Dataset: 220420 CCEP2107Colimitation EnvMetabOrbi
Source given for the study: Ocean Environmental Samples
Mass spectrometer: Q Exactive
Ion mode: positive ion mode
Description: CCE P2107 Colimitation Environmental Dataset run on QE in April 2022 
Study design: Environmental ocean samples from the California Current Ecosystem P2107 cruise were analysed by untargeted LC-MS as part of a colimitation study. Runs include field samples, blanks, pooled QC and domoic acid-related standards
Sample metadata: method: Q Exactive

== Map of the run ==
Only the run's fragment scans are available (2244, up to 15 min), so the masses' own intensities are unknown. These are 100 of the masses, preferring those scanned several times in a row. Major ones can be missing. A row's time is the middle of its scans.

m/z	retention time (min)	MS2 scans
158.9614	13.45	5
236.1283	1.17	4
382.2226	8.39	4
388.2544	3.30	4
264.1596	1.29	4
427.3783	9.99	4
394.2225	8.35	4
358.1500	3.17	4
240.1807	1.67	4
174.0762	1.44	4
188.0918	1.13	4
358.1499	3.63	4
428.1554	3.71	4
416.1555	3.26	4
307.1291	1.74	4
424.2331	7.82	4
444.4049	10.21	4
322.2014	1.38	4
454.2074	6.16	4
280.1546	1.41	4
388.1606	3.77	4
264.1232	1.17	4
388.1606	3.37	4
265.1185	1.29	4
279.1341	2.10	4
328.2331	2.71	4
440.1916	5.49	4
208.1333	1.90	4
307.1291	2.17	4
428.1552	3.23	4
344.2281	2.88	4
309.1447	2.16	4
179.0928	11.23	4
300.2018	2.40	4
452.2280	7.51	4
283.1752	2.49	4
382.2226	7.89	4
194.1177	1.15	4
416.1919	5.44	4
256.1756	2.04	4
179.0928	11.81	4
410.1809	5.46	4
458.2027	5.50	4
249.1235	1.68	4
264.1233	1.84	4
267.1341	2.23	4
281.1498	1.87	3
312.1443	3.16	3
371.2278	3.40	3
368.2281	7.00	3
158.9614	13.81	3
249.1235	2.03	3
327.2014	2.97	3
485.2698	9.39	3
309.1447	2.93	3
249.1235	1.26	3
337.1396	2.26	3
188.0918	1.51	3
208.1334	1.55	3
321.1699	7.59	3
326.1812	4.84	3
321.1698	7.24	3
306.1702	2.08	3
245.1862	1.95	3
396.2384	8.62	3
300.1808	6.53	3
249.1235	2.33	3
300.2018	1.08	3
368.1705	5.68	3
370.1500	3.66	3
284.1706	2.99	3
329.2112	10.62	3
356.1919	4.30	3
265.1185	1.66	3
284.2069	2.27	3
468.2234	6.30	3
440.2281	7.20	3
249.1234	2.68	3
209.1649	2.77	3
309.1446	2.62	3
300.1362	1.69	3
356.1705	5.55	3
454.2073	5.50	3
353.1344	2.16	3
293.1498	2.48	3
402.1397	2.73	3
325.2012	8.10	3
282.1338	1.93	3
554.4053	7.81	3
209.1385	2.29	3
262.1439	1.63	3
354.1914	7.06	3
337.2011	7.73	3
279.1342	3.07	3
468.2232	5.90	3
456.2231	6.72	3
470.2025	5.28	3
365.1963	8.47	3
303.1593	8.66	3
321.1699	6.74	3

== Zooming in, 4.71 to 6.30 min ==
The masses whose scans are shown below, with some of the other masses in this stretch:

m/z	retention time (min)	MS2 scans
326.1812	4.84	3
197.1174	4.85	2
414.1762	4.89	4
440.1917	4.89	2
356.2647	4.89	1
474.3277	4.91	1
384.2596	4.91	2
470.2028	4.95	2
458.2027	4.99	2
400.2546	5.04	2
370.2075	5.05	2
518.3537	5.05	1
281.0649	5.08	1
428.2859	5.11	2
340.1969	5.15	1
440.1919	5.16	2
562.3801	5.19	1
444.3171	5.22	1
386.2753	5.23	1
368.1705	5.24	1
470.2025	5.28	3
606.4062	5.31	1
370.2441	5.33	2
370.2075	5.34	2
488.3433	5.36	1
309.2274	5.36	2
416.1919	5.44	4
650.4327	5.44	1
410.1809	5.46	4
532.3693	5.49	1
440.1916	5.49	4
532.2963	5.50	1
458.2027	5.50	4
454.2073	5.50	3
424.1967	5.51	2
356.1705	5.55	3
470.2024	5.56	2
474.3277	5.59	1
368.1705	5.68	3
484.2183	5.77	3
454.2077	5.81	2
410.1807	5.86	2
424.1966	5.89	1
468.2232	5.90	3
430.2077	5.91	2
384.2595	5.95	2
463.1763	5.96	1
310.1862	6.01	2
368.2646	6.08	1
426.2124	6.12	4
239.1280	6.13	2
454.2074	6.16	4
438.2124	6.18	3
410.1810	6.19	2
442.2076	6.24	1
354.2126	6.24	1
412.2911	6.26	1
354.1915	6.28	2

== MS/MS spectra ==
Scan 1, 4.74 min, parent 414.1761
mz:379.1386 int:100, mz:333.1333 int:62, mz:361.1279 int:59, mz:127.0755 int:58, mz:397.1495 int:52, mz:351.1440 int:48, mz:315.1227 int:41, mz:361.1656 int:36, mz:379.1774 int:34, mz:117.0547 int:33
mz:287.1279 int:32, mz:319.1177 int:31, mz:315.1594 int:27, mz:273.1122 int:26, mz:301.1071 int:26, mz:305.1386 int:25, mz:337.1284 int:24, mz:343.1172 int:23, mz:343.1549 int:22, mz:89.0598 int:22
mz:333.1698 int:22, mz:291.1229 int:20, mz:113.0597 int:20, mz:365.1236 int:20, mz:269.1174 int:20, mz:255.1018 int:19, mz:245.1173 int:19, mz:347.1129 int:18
C19H28NO9+; most likely C19H24O9 as [M+NH4]+. No structure assigned. (p = 0.97).
Peak assignments: m/z 89.0598 C4H9O2+ | m/z 113.0597 C6H9O2+ | m/z 117.0547 C5H9O3+ | m/z 127.0755 C7H11O2+ | m/z 245.1173 C15H17O3+ (C4H11NO6 lost) | m/z 255.1018 C16H15O3+ | m/z 269.1174 C17H17O3+ | m/z 273.1122 C16H17O4+ | m/z 287.1279 C17H19O4+ | m/z 291.1229 C16H19O5+ (C3H9NO4 lost) | m/z 301.1071 C17H17O5+ | m/z 305.1386 C17H21O5+ (C2H7NO4 lost) | m/z 315.1227 C18H19O5+ | m/z 319.1177 C17H19O6+ | m/z 333.1333 C18H21O6+ | m/z 337.1284 C17H21O7+ (C2H7NO2 lost) | m/z 343.1172 C19H19O6+ | m/z 347.1129 C18H19O7+ | m/z 351.1440 C18H23O7+ (CH5NO2 lost) | m/z 361.1279 C19H21O7+ (2 H2O + NH3 lost) | m/z 365.1236 C18H21O8+ | m/z 379.1386 C19H23O8+ (H2O + NH3 lost) | m/z 397.1495 C19H25O9+ (NH3 lost)

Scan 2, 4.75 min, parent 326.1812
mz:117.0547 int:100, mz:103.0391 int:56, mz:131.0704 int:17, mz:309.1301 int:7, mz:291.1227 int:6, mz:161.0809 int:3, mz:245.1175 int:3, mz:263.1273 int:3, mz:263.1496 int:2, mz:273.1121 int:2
C13H28NO8+; most likely C13H24O8 as [M+NH4]+. No structure assigned. (p = 0.97). Class: Carboxylic acids and derivatives.
Peak assignments: m/z 103.0391 C4H7O3+ | m/z 117.0547 C5H9O3+ | m/z 131.0704 C6H11O3+ (C7H17NO5 lost)
Ranked candidates for C13H24O8 [M+NH4]+: CCOC(=O)COCCOCCOCCOCC(=O)OC (in silico): 0.07 | COC(=O)CCOCCOCCOCCOCCC(=O)O: 0.06 | COC(=O)COCCOCCOCCOCCOCC=O: 0.05 | none of these: 0.82

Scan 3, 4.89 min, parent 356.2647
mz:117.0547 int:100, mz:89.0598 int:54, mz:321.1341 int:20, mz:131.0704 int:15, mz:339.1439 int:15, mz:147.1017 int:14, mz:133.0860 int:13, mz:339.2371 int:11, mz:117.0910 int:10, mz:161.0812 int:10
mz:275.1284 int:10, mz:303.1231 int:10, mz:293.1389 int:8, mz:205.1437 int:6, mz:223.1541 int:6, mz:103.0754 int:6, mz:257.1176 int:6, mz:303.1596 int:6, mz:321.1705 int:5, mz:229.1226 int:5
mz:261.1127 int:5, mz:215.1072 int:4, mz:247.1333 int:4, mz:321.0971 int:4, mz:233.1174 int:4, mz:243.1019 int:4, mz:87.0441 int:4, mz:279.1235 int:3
C16H38NO7+; most likely C16H34O7 as [M+NH4]+. No structure assigned. (p = 0.89). Class: Organooxygen compounds.
Peak assignments: m/z 89.0598 C4H9O2+ | m/z 103.0754 C5H11O2+ | m/z 117.0547 C5H9O3+ | m/z 117.0910 C6H13O2+ | m/z 131.0704 C6H11O3+ | m/z 133.0860 C6H13O3+ | m/z 147.1017 C7H15O3+ | m/z 161.0812 C7H13O4+ | m/z 223.1541 C10H23O5+ (C6H15NO2 lost) | m/z 339.2371 C16H35O7+ (NH3 lost)
Ranked candidates for C16H34O7 [M+NH4]+: OCCCOCCCOCCCOCCCOCCOCCO (in silico): 0.08 | CC(O)COC(C)COC(C)COC(C)COCCOCCO: 0.06 | none of these: 0.86

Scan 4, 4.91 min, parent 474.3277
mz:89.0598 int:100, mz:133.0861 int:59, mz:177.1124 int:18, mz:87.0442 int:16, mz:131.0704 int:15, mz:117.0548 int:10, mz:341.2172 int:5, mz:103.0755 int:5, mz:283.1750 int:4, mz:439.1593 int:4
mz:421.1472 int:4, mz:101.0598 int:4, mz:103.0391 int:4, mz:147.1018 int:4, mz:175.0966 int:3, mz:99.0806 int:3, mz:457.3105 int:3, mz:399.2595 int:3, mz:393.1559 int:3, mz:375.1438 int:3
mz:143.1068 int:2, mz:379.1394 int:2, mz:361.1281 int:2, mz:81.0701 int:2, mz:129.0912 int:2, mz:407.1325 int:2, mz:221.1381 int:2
C21H48NO10+; most likely C21H44O10 as [M+NH4]+. No structure assigned. (p = 0.96). Class: Organooxygen compounds.
Peak assignments: m/z 87.0442 C4H7O2+ | m/z 89.0598 C4H9O2+ | m/z 103.0755 C5H11O2+ | m/z 117.0548 C5H9O3+ | m/z 131.0704 C6H11O3+ | m/z 133.0861 C6H13O3+ | m/z 177.1124 C8H17O4+ | m/z 283.1750 C12H27O7+ (C9H21NO3 lost) | m/z 341.2172 C15H33O8+ (C6H15NO2 lost)

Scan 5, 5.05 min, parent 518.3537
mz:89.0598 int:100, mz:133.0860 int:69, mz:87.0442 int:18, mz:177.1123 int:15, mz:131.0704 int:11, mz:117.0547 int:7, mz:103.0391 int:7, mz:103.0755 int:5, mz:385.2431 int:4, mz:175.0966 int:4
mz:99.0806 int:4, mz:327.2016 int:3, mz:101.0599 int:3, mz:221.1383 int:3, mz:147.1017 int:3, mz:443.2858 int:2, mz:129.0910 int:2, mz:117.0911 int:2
C23H52NO11+; most likely C23H48O11 as [M+NH4]+. No structure assigned. (p = 0.94).
Peak assignments: m/z 87.0442 C4H7O2+ | m/z 89.0598 C4H9O2+ | m/z 103.0391 C4H7O3+ | m/z 103.0755 C5H11O2+ | m/z 117.0547 C5H9O3+ | m/z 131.0704 C6H11O3+ | m/z 133.0860 C6H13O3+ | m/z 177.1123 C8H17O4+

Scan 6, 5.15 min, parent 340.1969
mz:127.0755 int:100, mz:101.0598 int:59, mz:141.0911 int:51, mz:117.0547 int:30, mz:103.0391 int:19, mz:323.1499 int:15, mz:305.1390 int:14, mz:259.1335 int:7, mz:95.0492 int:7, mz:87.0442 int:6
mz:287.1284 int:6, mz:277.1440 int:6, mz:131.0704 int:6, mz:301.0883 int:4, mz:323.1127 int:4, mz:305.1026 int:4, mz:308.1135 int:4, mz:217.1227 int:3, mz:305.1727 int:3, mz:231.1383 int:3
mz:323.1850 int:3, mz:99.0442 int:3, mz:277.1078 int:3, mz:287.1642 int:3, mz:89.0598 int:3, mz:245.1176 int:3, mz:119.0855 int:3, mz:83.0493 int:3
C14H30NO8+; most likely C14H26O8 as [M+NH4]+. No structure assigned. (p = 0.90).
Peak assignments: m/z 87.0442 C4H7O2+ | m/z 95.0492 C6H7O+ | m/z 101.0598 C5H9O2+ | m/z 103.0391 C4H7O3+ | m/z 117.0547 C5H9O3+ | m/z 127.0755 C7H11O2+ | m/z 131.0704 C6H11O3+ | m/z 141.0911 C8H13O2+

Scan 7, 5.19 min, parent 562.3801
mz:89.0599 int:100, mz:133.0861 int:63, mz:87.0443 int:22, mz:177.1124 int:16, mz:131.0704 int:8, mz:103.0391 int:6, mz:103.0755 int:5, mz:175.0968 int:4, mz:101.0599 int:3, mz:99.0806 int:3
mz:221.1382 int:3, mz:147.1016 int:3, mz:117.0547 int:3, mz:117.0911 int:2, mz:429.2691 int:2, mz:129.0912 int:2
C25H56NO12+; most likely C25H52O12 as [M+NH4]+. No structure assigned. (p = 0.97). Class: Organooxygen compounds.
Peak assignments: m/z 87.0443 C4H7O2+ | m/z 89.0599 C4H9O2+ | m/z 103.0391 C4H7O3+ | m/z 103.0755 C5H11O2+ | m/z 131.0704 C6H11O3+ | m/z 133.0861 C6H13O3+ | m/z 177.1124 C8H17O4+
Ranked candidates for C25H52O12 [M+NH4]+: CC(C)OCCOCCOCCOCCOCCOCCOCCOCCOCCOCCOCCO: 0.06 | CCOCCOCCOCCOCCOCCOCCOCCOCCOCCOCCOCCOC: 0.05 | CC(COCCOCCOCCOCCOCCO)OCC(C)OCC(C)OCCOCCOCCO (in silico): 0.04 | none of these: 0.85

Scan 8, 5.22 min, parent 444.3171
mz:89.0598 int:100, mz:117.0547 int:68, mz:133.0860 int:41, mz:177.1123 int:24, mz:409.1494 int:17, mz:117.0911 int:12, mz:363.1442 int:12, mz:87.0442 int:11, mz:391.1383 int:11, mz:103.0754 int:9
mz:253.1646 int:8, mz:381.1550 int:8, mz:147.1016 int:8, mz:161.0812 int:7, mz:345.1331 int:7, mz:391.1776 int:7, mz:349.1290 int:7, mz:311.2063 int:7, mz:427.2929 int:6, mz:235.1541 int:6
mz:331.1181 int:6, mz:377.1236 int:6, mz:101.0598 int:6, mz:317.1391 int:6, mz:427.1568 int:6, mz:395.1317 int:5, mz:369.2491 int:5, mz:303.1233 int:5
C20H46NO9+; most likely C20H42O9 as [M+NH4]+. No structure assigned. (p = 0.97). Class: Organooxygen compounds.
Peak assignments: m/z 87.0442 C4H7O2+ | m/z 89.0598 C4H9O2+ | m/z 101.0598 C5H9O2+ | m/z 103.0754 C5H11O2+ | m/z 117.0547 C5H9O3+ | m/z 117.0911 C6H13O2+ | m/z 133.0860 C6H13O3+ | m/z 147.1016 C7H15O3+ | m/z 161.0812 C7H13O4+ | m/z 177.1123 C8H17O4+ | m/z 235.1541 C11H23O5+ | m/z 253.1646 C11H25O6+ (C9H21NO3 lost) | m/z 311.2063 C14H31O7+ (C6H15NO2 lost) | m/z 369.2491 C17H37O8+ (C3H9NO lost)

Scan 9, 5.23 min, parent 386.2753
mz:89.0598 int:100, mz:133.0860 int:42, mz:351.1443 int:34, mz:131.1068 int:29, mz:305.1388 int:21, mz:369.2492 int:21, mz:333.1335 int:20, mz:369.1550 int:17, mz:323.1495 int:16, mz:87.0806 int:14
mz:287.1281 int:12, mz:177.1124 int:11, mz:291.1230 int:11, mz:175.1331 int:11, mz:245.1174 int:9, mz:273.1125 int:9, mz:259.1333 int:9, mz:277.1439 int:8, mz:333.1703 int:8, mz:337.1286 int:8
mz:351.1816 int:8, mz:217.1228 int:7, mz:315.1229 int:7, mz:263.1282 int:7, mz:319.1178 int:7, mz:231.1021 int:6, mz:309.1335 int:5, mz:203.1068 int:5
C17H40NO8+; most likely C17H36O8 as [M+NH4]+. No structure assigned. (p = 0.98). Class: Organooxygen compounds.
Peak assignments: m/z 87.0806 C5H11O+ | m/z 89.0598 C4H9O2+ | m/z 131.1068 C7H15O2+ | m/z 133.0860 C6H13O3+ | m/z 175.1331 C9H19O3+ | m/z 177.1124 C8H17O4+ | m/z 203.1068 C13H15O2+ | m/z 369.2492 C17H37O8+ (NH3 lost)
Ranked candidates for C17H36O8 [M+NH4]+: CCCOCCOCCOCCOCCOCCOCCOCCO: 0.27 | CC(C)OCCOCCOCCOCCOCCOCCOCCO: 0.07 | none of these: 0.66

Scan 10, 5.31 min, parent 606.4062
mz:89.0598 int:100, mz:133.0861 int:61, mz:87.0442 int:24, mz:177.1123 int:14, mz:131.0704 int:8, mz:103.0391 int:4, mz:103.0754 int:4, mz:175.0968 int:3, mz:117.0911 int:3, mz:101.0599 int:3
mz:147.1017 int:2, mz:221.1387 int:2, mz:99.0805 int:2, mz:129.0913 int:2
C27H60NO13+; most likely C27H56O13 as [M+NH4]+. No structure assigned. (p = 0.99). Class: Organooxygen compounds.
Peak assignments: m/z 87.0442 C4H7O2+ | m/z 89.0598 C4H9O2+ | m/z 103.0391 C4H7O3+ | m/z 103.0754 C5H11O2+ | m/z 131.0704 C6H11O3+ | m/z 133.0861 C6H13O3+ | m/z 177.1123 C8H17O4+

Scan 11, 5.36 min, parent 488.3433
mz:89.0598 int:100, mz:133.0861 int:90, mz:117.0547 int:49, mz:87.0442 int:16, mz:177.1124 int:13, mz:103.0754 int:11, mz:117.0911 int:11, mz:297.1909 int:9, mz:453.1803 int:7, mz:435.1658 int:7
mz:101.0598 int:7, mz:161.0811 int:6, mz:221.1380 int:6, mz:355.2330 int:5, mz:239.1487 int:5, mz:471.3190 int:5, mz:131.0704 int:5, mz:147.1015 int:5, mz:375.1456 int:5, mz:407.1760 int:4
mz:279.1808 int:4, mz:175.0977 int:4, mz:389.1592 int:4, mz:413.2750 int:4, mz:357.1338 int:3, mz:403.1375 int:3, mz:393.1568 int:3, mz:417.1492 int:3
C22H50NO10+; most likely C22H46O10 as [M+NH4]+. No structure assigned. (p = 0.96). Class: Organooxygen compounds.
Peak assignments: m/z 87.0442 C4H7O2+ | m/z 89.0598 C4H9O2+ | m/z 101.0598 C5H9O2+ | m/z 103.0754 C5H11O2+ | m/z 117.0547 C5H9O3+ | m/z 117.0911 C6H13O2+ | m/z 131.0704 C6H11O3+ | m/z 133.0861 C6H13O3+ | m/z 147.1015 C7H15O3+ | m/z 161.0811 C7H13O4+ | m/z 177.1124 C8H17O4+ | m/z 221.1380 C10H21O5+ | m/z 239.1487 C10H23O6+ | m/z 297.1909 C13H29O7+ (C9H21NO3 lost) | m/z 355.2330 C16H35O8+ (C6H15NO2 lost)

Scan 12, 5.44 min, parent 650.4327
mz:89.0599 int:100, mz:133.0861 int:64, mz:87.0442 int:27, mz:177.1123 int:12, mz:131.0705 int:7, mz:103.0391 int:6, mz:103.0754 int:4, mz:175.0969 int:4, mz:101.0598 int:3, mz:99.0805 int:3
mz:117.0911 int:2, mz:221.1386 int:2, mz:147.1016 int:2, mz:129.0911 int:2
C29H64NO14+; most likely C29H60O14 as [M+NH4]+. No structure assigned. (p = 0.92). Class: Organooxygen compounds.
Peak assignments: m/z 87.0442 C4H7O2+ | m/z 89.0599 C4H9O2+ | m/z 103.0391 C4H7O3+ | m/z 103.0754 C5H11O2+ | m/z 131.0705 C6H11O3+ | m/z 133.0861 C6H13O3+ | m/z 175.0969 C8H15O4+ | m/z 177.1123 C8H17O4+

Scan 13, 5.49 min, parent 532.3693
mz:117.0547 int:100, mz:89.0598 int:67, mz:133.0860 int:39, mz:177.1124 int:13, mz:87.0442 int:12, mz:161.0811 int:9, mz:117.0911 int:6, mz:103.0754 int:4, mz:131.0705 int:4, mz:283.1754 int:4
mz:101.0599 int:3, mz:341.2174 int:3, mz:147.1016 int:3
C24H54NO11+; most likely C24H50O11 as [M+NH4]+. No structure assigned. (p = 0.97). Class: Organooxygen compounds.
Peak assignments: m/z 87.0442 C4H7O2+ | m/z 89.0598 C4H9O2+ | m/z 103.0754 C5H11O2+ | m/z 117.0547 C5H9O3+ | m/z 117.0911 C6H13O2+ | m/z 133.0860 C6H13O3+ | m/z 161.0811 C7H13O4+ | m/z 177.1124 C8H17O4+
Ranked candidates for C24H50O11 [M+NH4]+: COCCOCCOCCOCCOCCOCCOCCOCCOCCOCCOC(C)C: 0.19 | none of these: 0.81

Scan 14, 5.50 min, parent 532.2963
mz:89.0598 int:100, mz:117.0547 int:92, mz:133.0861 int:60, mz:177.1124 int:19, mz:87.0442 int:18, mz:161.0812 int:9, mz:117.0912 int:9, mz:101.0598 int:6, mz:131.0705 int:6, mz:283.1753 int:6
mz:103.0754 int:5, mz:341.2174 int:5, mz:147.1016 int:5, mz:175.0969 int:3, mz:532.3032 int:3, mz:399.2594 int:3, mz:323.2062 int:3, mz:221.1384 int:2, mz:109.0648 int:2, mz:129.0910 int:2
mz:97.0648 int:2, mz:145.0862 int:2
[M+NH4]+ of C22H42O13; a weak lead is COC(=O)COCCOCCOCCOCCOCCOCCOCCOCCOCC(=O)OC or something close to it. (p = 0.52). Class: Carboxylic acids and derivatives.
Peak assignments: m/z 87.0442 C4H7O2+ | m/z 89.0598 C4H9O2+ | m/z 101.0598 C5H9O2+ | m/z 103.0754 C5H11O2+ | m/z 117.0547 C5H9O3+ | m/z 117.0912 C6H13O2+ | m/z 131.0705 C6H11O3+ | m/z 133.0861 C6H13O3+ | m/z 147.1016 C7H15O3+ | m/z 161.0812 C7H13O4+ | m/z 177.1124 C8H17O4+ | m/z 283.1753 C12H27O7+ | m/z 341.2174 C15H33O8+ (C7H13NO5 lost) | m/z 532.3032 C22H46NO13+ precursor
Ranked candidates for C22H42O13 [M+NH4]+: COC(=O)COCCOCCOCCOCCOCCOCCOCCOCCOCC(=O)OC: 0.42 | O=C(O)CCOCCOCCOCCOCCOCCOCCOCCOCCOCCC(=O)O: 0.26 | none of these: 0.32

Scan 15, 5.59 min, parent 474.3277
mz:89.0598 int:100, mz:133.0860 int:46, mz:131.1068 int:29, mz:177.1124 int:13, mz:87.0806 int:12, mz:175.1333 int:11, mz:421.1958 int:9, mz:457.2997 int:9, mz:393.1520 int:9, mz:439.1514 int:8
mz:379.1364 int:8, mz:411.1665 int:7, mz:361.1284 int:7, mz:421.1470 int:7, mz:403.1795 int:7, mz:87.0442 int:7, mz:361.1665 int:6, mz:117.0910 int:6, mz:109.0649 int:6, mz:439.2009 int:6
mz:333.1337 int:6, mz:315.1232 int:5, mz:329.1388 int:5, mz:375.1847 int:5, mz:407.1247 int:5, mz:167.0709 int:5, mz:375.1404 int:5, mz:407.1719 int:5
C21H48NO10+; most likely C21H44O10 as [M+NH4]+. No structure assigned. (p = 0.99). Class: Organooxygen compounds.
Peak assignments: m/z 87.0442 C4H7O2+ | m/z 87.0806 C5H11O+ | m/z 89.0598 C4H9O2+ | m/z 109.0649 C7H9O+ | m/z 117.0910 C6H13O2+ | m/z 131.1068 C7H15O2+ | m/z 133.0860 C6H13O3+ | m/z 167.0709 C9H11O3+ | m/z 175.1333 C9H19O3+ | m/z 177.1124 C8H17O4+
Ranked candidates for C21H44O10 [M+NH4]+: CCCOCCOCCOCCOCCOCCOCCOCCOCCOCCO: 0.16 | CC(C)OCCOCCOCCOCCOCCOCCOCCOCCOCCO: 0.05 | none of these: 0.79

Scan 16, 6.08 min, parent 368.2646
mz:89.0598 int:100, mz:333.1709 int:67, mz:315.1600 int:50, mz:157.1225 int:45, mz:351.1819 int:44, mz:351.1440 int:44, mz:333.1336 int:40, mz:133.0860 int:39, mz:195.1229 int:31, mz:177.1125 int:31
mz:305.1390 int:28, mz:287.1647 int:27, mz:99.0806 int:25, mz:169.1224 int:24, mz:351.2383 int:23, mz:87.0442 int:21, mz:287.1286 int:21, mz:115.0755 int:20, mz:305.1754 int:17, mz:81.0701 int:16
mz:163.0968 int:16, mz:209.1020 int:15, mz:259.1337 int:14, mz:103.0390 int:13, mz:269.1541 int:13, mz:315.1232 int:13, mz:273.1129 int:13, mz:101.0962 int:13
C17H38NO7+; most likely C17H34O7 as [M+NH4]+. No structure assigned. (p = 0.89). Class: Organooxygen compounds. A better scan would help confirm this.
Peak assignments: m/z 81.0701 C6H9+ | m/z 87.0442 C4H7O2+ | m/z 89.0598 C4H9O2+ | m/z 99.0806 C6H11O+ | m/z 101.0962 C6H13O+ | m/z 103.0390 C4H7O3+ | m/z 115.0755 C6H11O2+ | m/z 133.0860 C6H13O3+ | m/z 157.1225 C9H17O2+ | m/z 163.0968 C7H15O4+ | m/z 169.1224 C10H17O2+ | m/z 177.1125 C8H17O4+ (C9H21NO3 lost) | m/z 195.1229 C8H19O5+ (C9H19NO2 lost) | m/z 209.1020 C8H17O6+ (C9H21NO lost) | m/z 351.2383 C17H35O7+ (NH3 lost)

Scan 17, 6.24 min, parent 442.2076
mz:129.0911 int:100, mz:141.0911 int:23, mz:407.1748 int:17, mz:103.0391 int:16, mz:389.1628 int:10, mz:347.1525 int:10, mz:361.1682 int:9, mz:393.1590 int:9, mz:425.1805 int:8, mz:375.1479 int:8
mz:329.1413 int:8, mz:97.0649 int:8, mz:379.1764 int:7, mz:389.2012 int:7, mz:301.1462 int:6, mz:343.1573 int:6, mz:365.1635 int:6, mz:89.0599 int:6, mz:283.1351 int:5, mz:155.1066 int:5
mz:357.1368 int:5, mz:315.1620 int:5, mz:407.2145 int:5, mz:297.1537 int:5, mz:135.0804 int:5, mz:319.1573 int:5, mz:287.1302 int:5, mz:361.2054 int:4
C21H32NO9+; most likely C21H28O9 as [M+NH4]+. No structure assigned. A better scan would help confirm this. (p = 0.92).
Peak assignments: m/z 89.0599 C4H9O2+ | m/z 97.0649 C6H9O+ | m/z 103.0391 C4H7O3+ | m/z 129.0911 C7H13O2+ | m/z 135.0804 C9H11O+ | m/z 141.0911 C8H13O2+ | m/z 155.1066 C9H15O2+ | m/z 297.1537 C12H25O8+ (C9H7NO lost) | m/z 379.1764 C20H27O7+ (CH5NO2 lost) | m/z 425.1805 C21H29O9+ (NH3 lost)

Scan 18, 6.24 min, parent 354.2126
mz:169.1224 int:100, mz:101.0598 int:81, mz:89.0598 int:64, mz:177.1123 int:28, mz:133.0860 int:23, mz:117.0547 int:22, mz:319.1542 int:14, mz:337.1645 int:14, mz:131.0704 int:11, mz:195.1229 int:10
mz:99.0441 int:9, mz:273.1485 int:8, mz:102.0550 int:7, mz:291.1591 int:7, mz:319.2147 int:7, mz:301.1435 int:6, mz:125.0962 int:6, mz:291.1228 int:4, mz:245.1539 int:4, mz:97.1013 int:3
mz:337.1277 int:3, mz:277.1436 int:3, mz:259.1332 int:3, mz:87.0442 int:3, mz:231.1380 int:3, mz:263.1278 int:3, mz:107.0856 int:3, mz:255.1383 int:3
C15H32NO8+; most likely C15H28O8 as [M+NH4]+. No structure assigned. (p = 0.93).
Peak assignments: m/z 89.0598 C4H9O2+ | m/z 99.0441 C5H7O2+ | m/z 101.0598 C5H9O2+ | m/z 117.0547 C5H9O3+ | m/z 125.0962 C8H13O+ | m/z 131.0704 C6H11O3+ | m/z 133.0860 C6H13O3+ | m/z 169.1224 C10H17O2+ | m/z 177.1123 C8H17O4+ (C7H15NO4 lost) | m/z 195.1229 C8H19O5+ (C7H13NO3 lost)

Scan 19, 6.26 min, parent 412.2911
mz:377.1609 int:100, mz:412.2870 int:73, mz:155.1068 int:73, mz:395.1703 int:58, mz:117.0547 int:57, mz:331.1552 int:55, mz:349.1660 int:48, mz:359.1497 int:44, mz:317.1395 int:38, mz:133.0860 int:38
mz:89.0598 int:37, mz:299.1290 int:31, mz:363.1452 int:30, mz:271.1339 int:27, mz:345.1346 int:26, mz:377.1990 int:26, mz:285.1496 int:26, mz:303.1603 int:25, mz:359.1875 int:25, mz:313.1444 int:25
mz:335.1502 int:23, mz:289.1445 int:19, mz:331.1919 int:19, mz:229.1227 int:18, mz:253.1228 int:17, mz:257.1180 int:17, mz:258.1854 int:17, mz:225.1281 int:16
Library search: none. No formula scored well. By mass alone: 155.1068 C9H15O2+, 133.0860 C6H13O3+, 117.0547 C5H9O3+, 89.0598 C4H9O2+. Commonly read as 133.0860 (polyethylene glycol unit), 89.0598 (polyethylene glycol unit), though other structures fit.

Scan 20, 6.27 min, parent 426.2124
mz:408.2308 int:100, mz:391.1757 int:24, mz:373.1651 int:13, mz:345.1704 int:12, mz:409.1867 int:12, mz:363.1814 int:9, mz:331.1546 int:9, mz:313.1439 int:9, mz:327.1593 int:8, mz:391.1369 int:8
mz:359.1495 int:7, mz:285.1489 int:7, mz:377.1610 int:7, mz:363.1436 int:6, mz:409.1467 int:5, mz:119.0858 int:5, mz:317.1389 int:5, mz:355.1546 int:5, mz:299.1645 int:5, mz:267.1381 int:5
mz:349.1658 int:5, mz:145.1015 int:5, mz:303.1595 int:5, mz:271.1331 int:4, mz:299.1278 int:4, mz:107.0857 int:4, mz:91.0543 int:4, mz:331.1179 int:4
C21H32NO8+; most likely C21H28O8 as [M+NH4]+. No structure assigned. Much of the strong signal is not assigned to this ion.

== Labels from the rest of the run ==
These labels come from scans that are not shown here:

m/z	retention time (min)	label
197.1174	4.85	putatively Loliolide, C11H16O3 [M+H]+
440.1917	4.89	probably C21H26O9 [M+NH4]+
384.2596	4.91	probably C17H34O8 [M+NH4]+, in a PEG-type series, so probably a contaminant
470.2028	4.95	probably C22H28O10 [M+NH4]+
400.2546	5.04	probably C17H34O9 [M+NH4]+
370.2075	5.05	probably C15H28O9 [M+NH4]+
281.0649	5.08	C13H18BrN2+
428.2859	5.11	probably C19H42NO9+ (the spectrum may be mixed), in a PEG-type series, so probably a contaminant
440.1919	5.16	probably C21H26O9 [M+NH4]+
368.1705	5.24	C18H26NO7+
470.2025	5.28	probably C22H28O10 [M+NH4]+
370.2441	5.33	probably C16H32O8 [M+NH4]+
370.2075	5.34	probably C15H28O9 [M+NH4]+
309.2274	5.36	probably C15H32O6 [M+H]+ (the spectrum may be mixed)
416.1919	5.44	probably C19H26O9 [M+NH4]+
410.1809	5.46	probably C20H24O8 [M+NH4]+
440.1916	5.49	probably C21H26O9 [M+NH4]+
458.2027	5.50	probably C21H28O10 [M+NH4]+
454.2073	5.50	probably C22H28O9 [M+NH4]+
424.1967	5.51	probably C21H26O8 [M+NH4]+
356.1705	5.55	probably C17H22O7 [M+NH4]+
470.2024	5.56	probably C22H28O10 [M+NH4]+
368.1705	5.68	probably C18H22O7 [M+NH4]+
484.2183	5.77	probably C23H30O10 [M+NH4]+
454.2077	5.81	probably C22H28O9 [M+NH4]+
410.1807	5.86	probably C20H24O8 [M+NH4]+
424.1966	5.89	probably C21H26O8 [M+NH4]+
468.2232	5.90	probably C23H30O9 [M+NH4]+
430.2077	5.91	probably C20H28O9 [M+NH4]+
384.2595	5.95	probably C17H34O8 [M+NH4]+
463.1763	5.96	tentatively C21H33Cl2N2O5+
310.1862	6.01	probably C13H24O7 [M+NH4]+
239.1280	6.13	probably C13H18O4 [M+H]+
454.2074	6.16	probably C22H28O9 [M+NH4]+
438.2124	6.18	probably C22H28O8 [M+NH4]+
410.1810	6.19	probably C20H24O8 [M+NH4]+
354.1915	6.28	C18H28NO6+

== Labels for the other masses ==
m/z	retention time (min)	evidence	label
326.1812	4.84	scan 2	probably C13H24O8 [M+NH4]+
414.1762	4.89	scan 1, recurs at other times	probably C19H24O9 [M+NH4]+ (perhaps background, or a peak's tail)
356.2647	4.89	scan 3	probably C16H34O7 [M+NH4]+, in a PEG-type series, so probably a contaminant
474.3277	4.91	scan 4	probably C21H44O10 [M+NH4]+, in a PEG-type series, so probably a contaminant
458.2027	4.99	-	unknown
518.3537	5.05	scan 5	probably C23H48O11 [M+NH4]+, in a PEG-type series, so probably a contaminant
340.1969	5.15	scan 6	probably C14H26O8 [M+NH4]+
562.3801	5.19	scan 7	probably C25H52O12 [M+NH4]+, in a PEG-type series, so probably a contaminant
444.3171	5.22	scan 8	probably C20H42O9 [M+NH4]+, in a PEG-type series, so probably a contaminant
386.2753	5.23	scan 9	probably C17H36O8 [M+NH4]+, in a PEG-type series, so probably a contaminant
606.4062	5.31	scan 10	probably C27H56O13 [M+NH4]+, in a PEG-type series, so probably a contaminant
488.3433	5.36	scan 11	probably C22H46O10 [M+NH4]+, in a PEG-type series, so probably a contaminant
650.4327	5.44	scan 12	probably C29H60O14 [M+NH4]+, in a PEG-type series, so probably a contaminant
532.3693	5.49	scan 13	probably C24H50O11 [M+NH4]+, in a PEG-type series, so probably a contaminant
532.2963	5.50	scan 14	tentatively COC(=O)COCCOCCOCCOCCOCCOCCOCCOCCOCC(=O)OC or an isomer, C22H42O13 [M+NH4]+, usually a lab contaminant
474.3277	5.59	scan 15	probably C21H44O10 [M+NH4]+
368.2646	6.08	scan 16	probably C17H34O7 [M+NH4]+
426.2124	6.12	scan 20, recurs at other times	probably C21H28O8 [M+NH4]+ (the spectrum may be mixed) (perhaps background, or a peak's tail)
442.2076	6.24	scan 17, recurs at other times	probably C21H28O9 [M+NH4]+ (perhaps background, or a peak's tail)
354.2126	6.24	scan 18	probably C15H28O8 [M+NH4]+
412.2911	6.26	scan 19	unknown